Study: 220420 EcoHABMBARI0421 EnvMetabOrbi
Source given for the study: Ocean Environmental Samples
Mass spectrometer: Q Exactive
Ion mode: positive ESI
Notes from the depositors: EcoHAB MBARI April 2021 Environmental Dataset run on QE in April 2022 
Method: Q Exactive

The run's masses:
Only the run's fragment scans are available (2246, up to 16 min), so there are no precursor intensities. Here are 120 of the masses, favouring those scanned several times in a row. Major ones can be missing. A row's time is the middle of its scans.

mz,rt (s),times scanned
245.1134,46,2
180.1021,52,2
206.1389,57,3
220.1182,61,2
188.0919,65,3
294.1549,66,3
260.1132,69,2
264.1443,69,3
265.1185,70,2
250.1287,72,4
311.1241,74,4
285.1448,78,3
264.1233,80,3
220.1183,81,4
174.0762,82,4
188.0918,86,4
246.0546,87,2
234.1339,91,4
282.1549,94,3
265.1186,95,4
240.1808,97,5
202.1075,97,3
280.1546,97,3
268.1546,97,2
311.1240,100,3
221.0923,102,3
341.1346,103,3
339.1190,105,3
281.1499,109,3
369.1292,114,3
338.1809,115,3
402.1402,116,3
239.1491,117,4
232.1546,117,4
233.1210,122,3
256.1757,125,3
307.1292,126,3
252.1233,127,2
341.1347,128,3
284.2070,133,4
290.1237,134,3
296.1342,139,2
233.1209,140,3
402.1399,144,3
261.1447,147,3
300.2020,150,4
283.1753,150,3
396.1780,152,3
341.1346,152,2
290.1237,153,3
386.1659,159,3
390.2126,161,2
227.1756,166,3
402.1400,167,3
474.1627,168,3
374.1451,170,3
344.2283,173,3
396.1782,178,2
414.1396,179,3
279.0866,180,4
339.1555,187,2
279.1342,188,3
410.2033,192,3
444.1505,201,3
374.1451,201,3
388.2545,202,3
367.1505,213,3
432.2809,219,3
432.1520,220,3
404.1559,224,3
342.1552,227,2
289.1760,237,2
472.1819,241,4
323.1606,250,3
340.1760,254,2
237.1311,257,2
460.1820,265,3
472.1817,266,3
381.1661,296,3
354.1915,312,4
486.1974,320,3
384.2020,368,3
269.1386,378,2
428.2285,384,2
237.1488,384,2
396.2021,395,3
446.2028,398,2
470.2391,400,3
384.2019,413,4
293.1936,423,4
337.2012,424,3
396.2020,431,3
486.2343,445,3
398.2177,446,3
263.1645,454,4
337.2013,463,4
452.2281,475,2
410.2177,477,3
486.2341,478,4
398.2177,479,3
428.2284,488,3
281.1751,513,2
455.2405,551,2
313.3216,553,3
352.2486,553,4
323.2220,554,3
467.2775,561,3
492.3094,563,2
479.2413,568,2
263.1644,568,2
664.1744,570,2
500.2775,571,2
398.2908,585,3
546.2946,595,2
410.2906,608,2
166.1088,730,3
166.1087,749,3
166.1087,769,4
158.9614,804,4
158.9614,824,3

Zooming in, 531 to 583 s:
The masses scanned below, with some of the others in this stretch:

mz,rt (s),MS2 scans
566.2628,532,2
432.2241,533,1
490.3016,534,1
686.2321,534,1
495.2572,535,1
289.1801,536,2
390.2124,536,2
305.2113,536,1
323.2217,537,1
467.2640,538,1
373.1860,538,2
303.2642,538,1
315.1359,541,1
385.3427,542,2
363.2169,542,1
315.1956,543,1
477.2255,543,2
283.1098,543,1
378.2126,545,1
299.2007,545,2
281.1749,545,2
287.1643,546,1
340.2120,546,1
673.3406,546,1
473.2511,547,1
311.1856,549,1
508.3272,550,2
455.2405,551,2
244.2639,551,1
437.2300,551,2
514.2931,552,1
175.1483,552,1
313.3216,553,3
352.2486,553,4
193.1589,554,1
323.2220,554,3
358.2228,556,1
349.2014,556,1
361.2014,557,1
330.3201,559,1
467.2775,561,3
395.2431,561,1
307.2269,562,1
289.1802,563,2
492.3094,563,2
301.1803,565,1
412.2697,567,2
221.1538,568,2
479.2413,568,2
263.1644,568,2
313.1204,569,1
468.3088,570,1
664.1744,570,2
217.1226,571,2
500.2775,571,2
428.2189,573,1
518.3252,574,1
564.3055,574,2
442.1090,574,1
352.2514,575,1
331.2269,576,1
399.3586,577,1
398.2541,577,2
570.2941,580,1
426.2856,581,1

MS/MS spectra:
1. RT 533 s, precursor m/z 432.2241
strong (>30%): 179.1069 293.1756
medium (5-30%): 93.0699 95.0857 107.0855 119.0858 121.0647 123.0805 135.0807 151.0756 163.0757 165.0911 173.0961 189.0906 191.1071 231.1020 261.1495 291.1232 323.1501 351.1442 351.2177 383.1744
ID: Ion formula probably C21H30N5O5+. This spectrum alone may not be enough to confirm it. Confidence 0.77.
Structure candidates for C21H29N5O5 [M+H]+, most likely first:
CC(C)CC(NC(=O)C(N)CC(N)=O)C(=O)NC(Cc1c[nH]c2ccccc12)C(=O)O (5%)
CCC(C)C(NC(=O)C(N)CC(N)=O)C(=O)NC(Cc1c[nH]c2ccccc12)C(=O)O (4%)
CC(C)CC(N)C(=O)NC(CC(N)=O)C(=O)NC(Cc1c[nH]c2ccccc12)C(=O)O (3%)
other (88%)
Fragment ions:
93.0699 C7H9+
95.0857 C7H11+
107.0855 C8H11+
119.0858 C9H11+
121.0647 C8H9O+
123.0805 C8H11O+
135.0807 C9H11O+
151.0756 C9H11O2+
163.0757 C10H11O2+
165.0911 C10H13O2+
173.0961 C12H13O+
179.1069 C11H15O2+
189.0906 C12H13O2+
191.1071 C12H15O2+
231.1020 C14H15O3+
261.1495 C16H21O3+
291.1232 C16H19O5+
323.1501 C18H19N4O2+

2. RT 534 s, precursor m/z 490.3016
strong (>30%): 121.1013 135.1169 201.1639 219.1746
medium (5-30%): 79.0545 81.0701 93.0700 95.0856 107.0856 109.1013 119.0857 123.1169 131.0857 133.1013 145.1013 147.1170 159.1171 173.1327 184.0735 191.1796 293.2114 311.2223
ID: Ion formula probably C24H44NO9+. This scan alone may not settle the call. Confidence 0.74.
Fragment ions:
79.0545 C6H7+
81.0701 C6H9+
93.0700 C7H9+
95.0856 C7H11+
107.0856 C8H11+
109.1013 C8H13+
119.0857 C9H11+
121.1013 C9H13+
123.1169 C9H15+
131.0857 C10H11+
133.1013 C10H13+
135.1169 C10H15+
145.1013 C11H13+
147.1170 C11H15+
159.1171 C12H15+
173.1327 C13H17+
191.1796 C14H23+
201.1639 C15H21+
219.1746 C15H23O+
293.2114 C18H29O3+
311.2223 C18H31O4+

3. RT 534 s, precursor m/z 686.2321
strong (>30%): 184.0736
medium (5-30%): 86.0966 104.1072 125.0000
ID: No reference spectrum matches. Formula: undetermined. Low-mass fragments fit 104.1072 C5H14NO+, 86.0966 C5H12N+.

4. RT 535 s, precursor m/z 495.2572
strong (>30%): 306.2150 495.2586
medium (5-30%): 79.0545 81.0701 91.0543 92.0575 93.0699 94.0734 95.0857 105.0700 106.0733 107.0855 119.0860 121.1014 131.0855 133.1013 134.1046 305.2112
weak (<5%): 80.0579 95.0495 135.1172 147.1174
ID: Ion formula probably C24H40NaO9+. This ion alone may not settle the call. Confidence 0.71.
Fragment ions:
79.0545 C6H7+
81.0701 C6H9+
91.0543 C7H7+
93.0699 C7H9+
95.0495 C6H7O+
95.0857 C7H11+
105.0700 C8H9+
107.0855 C8H11+
119.0860 C9H11+
121.1014 C9H13+
131.0855 C10H11+
133.1013 C10H13+
135.1172 C10H15+
147.1174 C11H15+
305.2112 C19H29O3+
495.2586 C24H40NaO9+ (precursor)

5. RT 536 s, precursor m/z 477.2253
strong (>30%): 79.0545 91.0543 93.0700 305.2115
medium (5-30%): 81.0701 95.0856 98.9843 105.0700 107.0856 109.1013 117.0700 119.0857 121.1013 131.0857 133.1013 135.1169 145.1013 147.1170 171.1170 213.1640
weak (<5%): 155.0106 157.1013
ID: Likely the lipid LPG 16:4 (C22H37O9P, [M+H]+). Confidence 0.83.
Fragment ions:
79.0545 C6H7+
81.0701 C6H9+
91.0543 C7H7+
93.0700 C7H9+
95.0856 C7H11+
98.9843 H4O4P+
105.0700 C8H9+
107.0856 C8H11+
109.1013 C8H13+
117.0700 C9H9+
119.0857 C9H11+
121.1013 C9H13+
131.0857 C10H11+
133.1013 C10H13+
135.1169 C10H15+
145.1013 C11H13+
147.1170 C11H15+
155.0106 C3H8O5P+
157.1013 C12H13+
171.1170 C13H15+
213.1640 C16H21+
305.2115 C19H29O3+

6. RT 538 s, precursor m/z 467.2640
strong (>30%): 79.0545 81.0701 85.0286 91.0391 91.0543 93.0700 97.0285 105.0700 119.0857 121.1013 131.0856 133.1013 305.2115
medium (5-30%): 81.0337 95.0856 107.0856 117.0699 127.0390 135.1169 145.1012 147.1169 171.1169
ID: Likely the lipid MGMG 16:4 (C25H40O9, [M+H-H2O]+). Confidence 0.77.
Fragment ions:
79.0545 C6H7+
81.0337 C5H5O+
81.0701 C6H9+
85.0286 C4H5O2+
91.0391 C3H7O3+
91.0543 C7H7+
93.0700 C7H9+
95.0856 C7H11+
97.0285 C5H5O2+
105.0700 C8H9+
107.0856 C8H11+
117.0699 C9H9+
119.0857 C9H11+
121.1013 C9H13+
127.0390 C6H7O3+
131.0856 C10H11+
133.1013 C10H13+
135.1169 C10H15+
145.1012 C11H13+
147.1169 C11H15+
171.1169 C13H15+
305.2115 C19H29O3+

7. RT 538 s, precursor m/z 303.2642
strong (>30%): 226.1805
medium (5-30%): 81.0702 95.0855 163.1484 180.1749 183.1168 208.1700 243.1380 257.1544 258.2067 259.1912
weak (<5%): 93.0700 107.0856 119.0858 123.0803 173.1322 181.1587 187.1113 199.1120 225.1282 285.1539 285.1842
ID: Ion formula probably C16H35N2O3+. Confidence 0.60.
Fragment ions:
81.0702 C6H9+
93.0700 C7H9+
95.0855 C7H11+
107.0856 C8H11+
119.0858 C9H11+
163.1484 C12H19+
208.1700 C13H22NO+
226.1805 C13H24NO2+
258.2067 C14H28NO3+

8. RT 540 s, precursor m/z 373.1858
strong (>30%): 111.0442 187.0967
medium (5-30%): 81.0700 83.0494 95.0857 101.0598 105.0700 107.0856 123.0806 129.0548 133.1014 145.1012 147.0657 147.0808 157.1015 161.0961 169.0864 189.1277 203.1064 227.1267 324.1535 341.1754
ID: Composition C18H29O8+; not identified further. Confidence 0.96.
Fragment ions:
81.0700 C6H9+
83.0494 C5H7O+
95.0857 C7H11+
101.0598 C5H9O2+
105.0700 C8H9+
107.0856 C8H11+
111.0442 C6H7O2+
123.0806 C8H11O+
129.0548 C6H9O3+
133.1014 C10H13+
145.1012 C11H13+
147.0657 C6H11O4+
147.0808 C10H11O+
157.1015 C12H13+
161.0961 C11H13O+
169.0864 C9H13O3+
187.0967 C9H15O4+
189.1277 C13H17O+
203.1064 C13H15O2+

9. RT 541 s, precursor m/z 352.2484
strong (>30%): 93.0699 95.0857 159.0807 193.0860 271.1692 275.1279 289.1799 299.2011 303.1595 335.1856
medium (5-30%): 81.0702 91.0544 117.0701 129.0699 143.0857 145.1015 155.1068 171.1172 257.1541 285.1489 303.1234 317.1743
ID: Likely formula C20H30O4 ([M+NH4]+, ion C20H34NO4+). Confidence 0.78.
Fragment ions:
81.0702 C6H9+
91.0544 C7H7+
93.0699 C7H9+
95.0857 C7H11+
117.0701 C9H9+
129.0699 C10H9+
143.0857 C11H11+
145.1015 C11H13+
155.1068 C9H15O2+
159.0807 C11H11O+
171.1172 C13H15+
193.0860 C11H13O3+
257.1541 C17H21O2+
271.1692 C18H23O2+
289.1799 C18H25O3+
299.2011 C20H27O2+

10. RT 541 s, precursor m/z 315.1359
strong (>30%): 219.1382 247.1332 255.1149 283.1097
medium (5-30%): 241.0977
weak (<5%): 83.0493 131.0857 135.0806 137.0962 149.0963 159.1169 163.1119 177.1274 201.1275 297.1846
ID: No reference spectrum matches. Ranked ion formulas (unconfirmed): C15H24O5P+, score 0.63. The first would be C15H23O5P as [M+H]+. Under C15H24O5P+: fragments: 283.1097 C14H20O4P+, 255.1149 C13H20O3P+, 219.1382 C14H19O2+, 149.0963 C10H13O+. Losses from the precursor: CH4O to 283.1097, C2H4O2 to 255.1149.

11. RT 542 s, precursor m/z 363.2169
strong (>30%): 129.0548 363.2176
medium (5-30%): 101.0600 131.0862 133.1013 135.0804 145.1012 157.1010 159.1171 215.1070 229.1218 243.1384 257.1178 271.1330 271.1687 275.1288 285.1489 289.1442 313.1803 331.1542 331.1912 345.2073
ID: Likely formula C21H30O5 ([M+H]+, ion C21H31O5+). Confidence 0.82.
Fragment ions:
101.0600 C5H9O2+
129.0548 C6H9O3+
131.0862 C10H11+
133.1013 C10H13+
135.0804 C9H11O+
145.1012 C11H13+
157.1010 C12H13+
159.1171 C12H15+
215.1070 C14H15O2+
229.1218 C15H17O2+
243.1384 C16H19O2+
271.1687 C18H23O2+
275.1288 C16H19O4+
285.1489 C18H21O3+
289.1442 C17H21O4+
313.1803 C20H25O3+
331.1912 C20H27O4+
345.2073 C21H29O4+
363.2176 C21H31O5+ (precursor)

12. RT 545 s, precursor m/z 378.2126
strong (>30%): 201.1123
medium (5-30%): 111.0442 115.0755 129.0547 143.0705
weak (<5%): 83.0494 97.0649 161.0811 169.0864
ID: Likely formula C17H28O8 ([M+NH4]+, ion C17H32NO8+). Confidence 1.00.
Fragment ions:
111.0442 C6H7O2+
115.0755 C6H11O2+
129.0547 C6H9O3+
143.0705 C7H11O3+
201.1123 C10H17O4+

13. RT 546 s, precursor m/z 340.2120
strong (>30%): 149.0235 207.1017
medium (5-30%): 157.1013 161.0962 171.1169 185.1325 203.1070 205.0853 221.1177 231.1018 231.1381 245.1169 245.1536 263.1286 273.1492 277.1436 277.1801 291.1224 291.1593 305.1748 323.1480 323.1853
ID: Likely formula C18H26O5 ([M+NH4]+, ion C18H30NO5+). Confidence 0.87.
Fragment ions:
149.0235 C8H5O3+
157.1013 C12H13+
161.0962 C11H13O+
171.1169 C13H15+
185.1325 C14H17+
207.1017 C12H15O3+
221.1177 C13H17O3+
231.1381 C15H19O2+
245.1169 C15H17O3+
245.1536 C16H21O2+
263.1286 C15H19O4+
273.1492 C17H21O3+
277.1436 C16H21O4+
277.1801 C17H25O3+
291.1593 C17H23O4+
305.1748 C18H25O4+
323.1853 C18H27O5+

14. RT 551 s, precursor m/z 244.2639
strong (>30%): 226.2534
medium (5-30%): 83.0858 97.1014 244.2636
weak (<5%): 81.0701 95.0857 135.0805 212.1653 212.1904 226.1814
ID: Likely formula C15H33NO ([M+H]+, ion C15H34NO+). Confidence 0.95.
Fragment ions:
83.0858 C6H11+
97.1014 C7H13+
226.2534 C15H32N+
244.2636 C15H34NO+ (precursor)

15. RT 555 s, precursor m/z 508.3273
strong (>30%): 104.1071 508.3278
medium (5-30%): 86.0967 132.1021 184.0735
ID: Composition C28H46NO7+; not identified further. Confidence 0.93.
Fragment ions:
86.0967 C5H12N+
104.1071 C5H14NO+
132.1021 C6H14NO2+
508.3278 C28H46NO7+ (precursor)

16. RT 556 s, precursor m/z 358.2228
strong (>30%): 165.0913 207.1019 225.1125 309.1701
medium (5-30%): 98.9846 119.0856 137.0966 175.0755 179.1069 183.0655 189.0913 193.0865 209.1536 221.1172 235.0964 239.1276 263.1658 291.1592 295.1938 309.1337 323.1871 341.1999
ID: Likely formula C18H28O6 ([M+NH4]+, ion C18H32NO6+). Confidence 0.98.
Fragment ions:
119.0856 C9H11+
137.0966 C9H13O+
165.0913 C10H13O2+
175.0755 C11H11O2+
179.1069 C11H15O2+
183.0655 C9H11O4+
189.0913 C12H13O2+
193.0865 C11H13O3+
209.1536 C13H21O2+
225.1125 C12H17O4+
239.1276 C13H19O4+
291.1592 C17H23O4+
309.1701 C17H25O5+

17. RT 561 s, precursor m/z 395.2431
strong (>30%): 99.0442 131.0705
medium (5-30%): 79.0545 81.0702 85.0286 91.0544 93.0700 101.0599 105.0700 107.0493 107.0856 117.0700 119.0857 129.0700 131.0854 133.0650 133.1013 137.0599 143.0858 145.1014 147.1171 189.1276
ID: Likely formula C22H34O6 ([M+H]+, ion C22H35O6+). Confidence 0.90.
Fragment ions:
79.0545 C6H7+
81.0702 C6H9+
85.0286 C4H5O2+
91.0544 C7H7+
93.0700 C7H9+
99.0442 C5H7O2+
101.0599 C5H9O2+
105.0700 C8H9+
107.0493 C7H7O+
107.0856 C8H11+
117.0700 C9H9+
119.0857 C9H11+
129.0700 C10H9+
131.0705 C6H11O3+
131.0854 C10H11+
133.0650 C9H9O+
133.1013 C10H13+
137.0599 C8H9O2+
143.0858 C11H11+
145.1014 C11H13+
147.1171 C11H15+
189.1276 C13H17O+

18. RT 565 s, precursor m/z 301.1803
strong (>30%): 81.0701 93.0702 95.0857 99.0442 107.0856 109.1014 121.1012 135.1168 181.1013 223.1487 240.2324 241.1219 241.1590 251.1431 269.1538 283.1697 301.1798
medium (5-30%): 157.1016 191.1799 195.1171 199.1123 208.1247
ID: Composition C19H25O3+; not identified further. Confidence 1.00.
Fragment ions:
81.0701 C6H9+
93.0702 C7H9+
95.0857 C7H11+
99.0442 C5H7O2+
107.0856 C8H11+
109.1014 C8H13+
121.1012 C9H13+
135.1168 C10H15+
157.1016 C12H13+
181.1013 C14H13+
195.1171 C15H15+
199.1123 C14H15O+
208.1247 C16H16+•
223.1487 C17H19+
241.1219 C16H17O2+
241.1590 C17H21O+
251.1431 C18H19O+
269.1538 C18H21O2+
283.1697 C19H23O2+
301.1798 C19H25O3+ (precursor)

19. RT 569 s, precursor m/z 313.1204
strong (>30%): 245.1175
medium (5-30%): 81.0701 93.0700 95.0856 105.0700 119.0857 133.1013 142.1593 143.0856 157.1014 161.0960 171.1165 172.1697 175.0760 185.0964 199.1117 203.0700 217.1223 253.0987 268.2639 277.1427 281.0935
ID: Likely formula C16H21ClO4 ([M+H]+, ion C16H22ClO4+). Confidence 0.86.
Fragment ions:
81.0701 C6H9+
93.0700 C7H9+
95.0856 C7H11+
105.0700 C8H9+
119.0857 C9H11+
133.1013 C10H13+
143.0856 C11H11+
157.1014 C12H13+
161.0960 C11H13O+
171.1165 C13H15+
175.0760 C11H11O2+
185.0964 C13H13O+
199.1117 C14H15O+
217.1223 C14H17O2+
245.1175 C15H17O3+
253.0987 C14H18ClO2+
281.0935 C15H18ClO3+

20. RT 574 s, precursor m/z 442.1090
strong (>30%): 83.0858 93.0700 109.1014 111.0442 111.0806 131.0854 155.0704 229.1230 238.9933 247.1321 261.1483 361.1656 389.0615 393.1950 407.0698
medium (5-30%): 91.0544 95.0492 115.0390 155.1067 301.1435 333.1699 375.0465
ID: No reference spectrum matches. Ranked ion formulas (unconfirmed): C20H25ClNO6S+, score 0.12; C17H20N3O11+, score 0.12. Low-mass fragments fit 155.1067 C9H15O2+, 155.0704 C8H11O3+, 131.0854 C10H11+, 115.0390 C5H7O3+, 111.0806 C7H11O+, 111.0442 C6H7O2+, 109.1014 C8H13+, 95.0492 C6H7O+, 93.0700 C7H9+, 91.0544 C7H7+, 83.0858 C6H11+.

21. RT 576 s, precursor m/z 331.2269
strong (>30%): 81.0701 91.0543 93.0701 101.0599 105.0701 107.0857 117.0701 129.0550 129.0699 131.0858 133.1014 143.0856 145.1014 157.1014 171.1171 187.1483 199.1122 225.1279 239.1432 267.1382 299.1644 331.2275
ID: Composition C21H31O3+; not identified further. Confidence 1.00.
Fragment ions:
81.0701 C6H9+
91.0543 C7H7+
93.0701 C7H9+
101.0599 C5H9O2+
105.0701 C8H9+
107.0857 C8H11+
117.0701 C9H9+
129.0550 C6H9O3+
129.0699 C10H9+
131.0858 C10H11+
133.1014 C10H13+
143.0856 C11H11+
145.1014 C11H13+
157.1014 C12H13+
171.1171 C13H15+
187.1483 C14H19+
199.1122 C14H15O+
331.2275 C21H31O3+ (precursor)

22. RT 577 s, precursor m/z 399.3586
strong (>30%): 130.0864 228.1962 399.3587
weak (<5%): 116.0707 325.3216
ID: Likely formula C23H46N2O3 ([M+H]+, ion C23H47N2O3+). Confidence 0.96.
Fragment ions:
116.0707 C5H10NO2+
130.0864 C6H12NO2+
228.1962 C13H26NO2+
325.3216 C20H41N2O+
399.3587 C23H47N2O3+ (precursor)

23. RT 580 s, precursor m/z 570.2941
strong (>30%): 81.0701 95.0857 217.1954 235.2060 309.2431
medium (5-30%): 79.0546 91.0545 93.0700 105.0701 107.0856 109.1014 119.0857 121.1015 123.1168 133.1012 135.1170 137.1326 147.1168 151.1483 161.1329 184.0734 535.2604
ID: Likely formula C25H44O11S ([M+NH4]+, ion C25H48NO11S+). Confidence 0.86.
Fragment ions:
79.0546 C6H7+
81.0701 C6H9+
91.0545 C7H7+
93.0700 C7H9+
95.0857 C7H11+
105.0701 C8H9+
107.0856 C8H11+
109.1014 C8H13+
119.0857 C9H11+
121.1015 C9H13+
123.1168 C9H15+
133.1012 C10H13+
135.1170 C10H15+
137.1326 C10H17+
147.1168 C11H15+
151.1483 C11H19+
161.1329 C12H17+
217.1954 C16H25+
235.2060 C16H27O+
309.2431 C19H33O3+

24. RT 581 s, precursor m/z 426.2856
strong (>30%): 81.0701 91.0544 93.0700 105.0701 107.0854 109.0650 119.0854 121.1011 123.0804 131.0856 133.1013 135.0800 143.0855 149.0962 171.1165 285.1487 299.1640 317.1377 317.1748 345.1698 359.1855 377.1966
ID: Likely formula C23H36O6 ([M+NH4]+, ion C23H40NO6+). Confidence 0.96.
Fragment ions:
81.0701 C6H9+
91.0544 C7H7+
93.0700 C7H9+
105.0701 C8H9+
107.0854 C8H11+
109.0650 C7H9O+
119.0854 C9H11+
121.1011 C9H13+
123.0804 C8H11O+
131.0856 C10H11+
133.1013 C10H13+
135.0800 C9H11O+
143.0855 C11H11+
149.0962 C10H13O+
171.1165 C13H15+

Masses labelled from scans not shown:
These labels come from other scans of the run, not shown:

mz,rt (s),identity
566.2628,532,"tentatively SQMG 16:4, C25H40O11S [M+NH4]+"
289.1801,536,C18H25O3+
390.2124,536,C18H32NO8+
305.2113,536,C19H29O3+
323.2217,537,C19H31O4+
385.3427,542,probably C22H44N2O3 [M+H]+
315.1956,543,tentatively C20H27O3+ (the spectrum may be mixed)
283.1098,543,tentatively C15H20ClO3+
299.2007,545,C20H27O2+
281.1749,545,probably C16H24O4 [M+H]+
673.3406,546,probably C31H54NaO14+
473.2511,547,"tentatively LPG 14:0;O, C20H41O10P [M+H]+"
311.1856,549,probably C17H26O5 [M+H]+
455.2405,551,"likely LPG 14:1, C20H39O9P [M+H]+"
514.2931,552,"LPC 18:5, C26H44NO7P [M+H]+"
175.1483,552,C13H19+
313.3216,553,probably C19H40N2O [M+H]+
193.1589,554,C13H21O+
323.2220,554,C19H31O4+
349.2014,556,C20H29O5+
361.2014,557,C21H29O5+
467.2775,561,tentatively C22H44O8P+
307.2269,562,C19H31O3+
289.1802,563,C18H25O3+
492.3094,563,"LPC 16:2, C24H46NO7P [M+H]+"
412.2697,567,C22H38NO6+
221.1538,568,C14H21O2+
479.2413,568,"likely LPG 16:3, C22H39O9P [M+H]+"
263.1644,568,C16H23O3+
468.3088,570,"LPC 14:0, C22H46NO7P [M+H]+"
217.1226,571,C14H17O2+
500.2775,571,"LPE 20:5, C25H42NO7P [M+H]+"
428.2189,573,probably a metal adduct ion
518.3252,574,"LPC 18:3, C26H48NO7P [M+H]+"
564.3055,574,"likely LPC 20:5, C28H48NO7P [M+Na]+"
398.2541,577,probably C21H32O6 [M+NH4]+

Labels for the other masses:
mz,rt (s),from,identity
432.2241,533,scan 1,tentatively C21H30N5O5+
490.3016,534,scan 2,tentatively C24H44NO9+
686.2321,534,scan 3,unknown
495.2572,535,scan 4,tentatively C24H40NaO9+
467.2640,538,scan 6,"likely MGMG 16:4, C25H40O9 [M+H-H2O]+"
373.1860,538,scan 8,C18H29O8+
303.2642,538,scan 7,tentatively C16H35N2O3+
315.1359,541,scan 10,unknown
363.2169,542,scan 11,probably C21H30O5 [M+H]+
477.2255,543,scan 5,"likely LPG 16:4, C22H37O9P [M+H]+"
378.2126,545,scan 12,probably C17H28O8 [M+NH4]+
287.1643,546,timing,probably [M+H-2H2O]+ of the molecule that gives 340.2120 (C18H26O5)
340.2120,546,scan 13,probably C18H26O5 [M+NH4]+
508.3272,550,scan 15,C28H46NO7+
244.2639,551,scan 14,probably C15H33NO [M+H]+
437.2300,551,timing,probably [M+H-H2O]+ of the molecule that gives 455.2405 (likely LPG 14:1)
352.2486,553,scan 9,probably C20H30O4 [M+NH4]+
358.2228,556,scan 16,probably C18H28O6 [M+NH4]+
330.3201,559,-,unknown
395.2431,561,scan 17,probably C22H34O6 [M+H]+
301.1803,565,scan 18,C19H25O3+
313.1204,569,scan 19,probably C16H21ClO4 [M+H]+
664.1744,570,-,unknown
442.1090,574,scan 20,unknown
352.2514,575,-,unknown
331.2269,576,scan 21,C21H31O3+
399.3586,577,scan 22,probably C23H46N2O3 [M+H]+
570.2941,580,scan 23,probably C25H44O11S [M+NH4]+
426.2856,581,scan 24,probably C23H36O6 [M+NH4]+

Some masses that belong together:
- At 546 s, 2 masses probably come from one molecule, C18H26O5: 340.2120 [M+NH4]+ and 287.1643 [M+H-2H2O]+.
- At 551 s, 2 masses probably come from one molecule, likely LPG 14:1 (C20H39O9P): 455.2405 [M+H]+ and 437.2300 [M+H-H2O]+.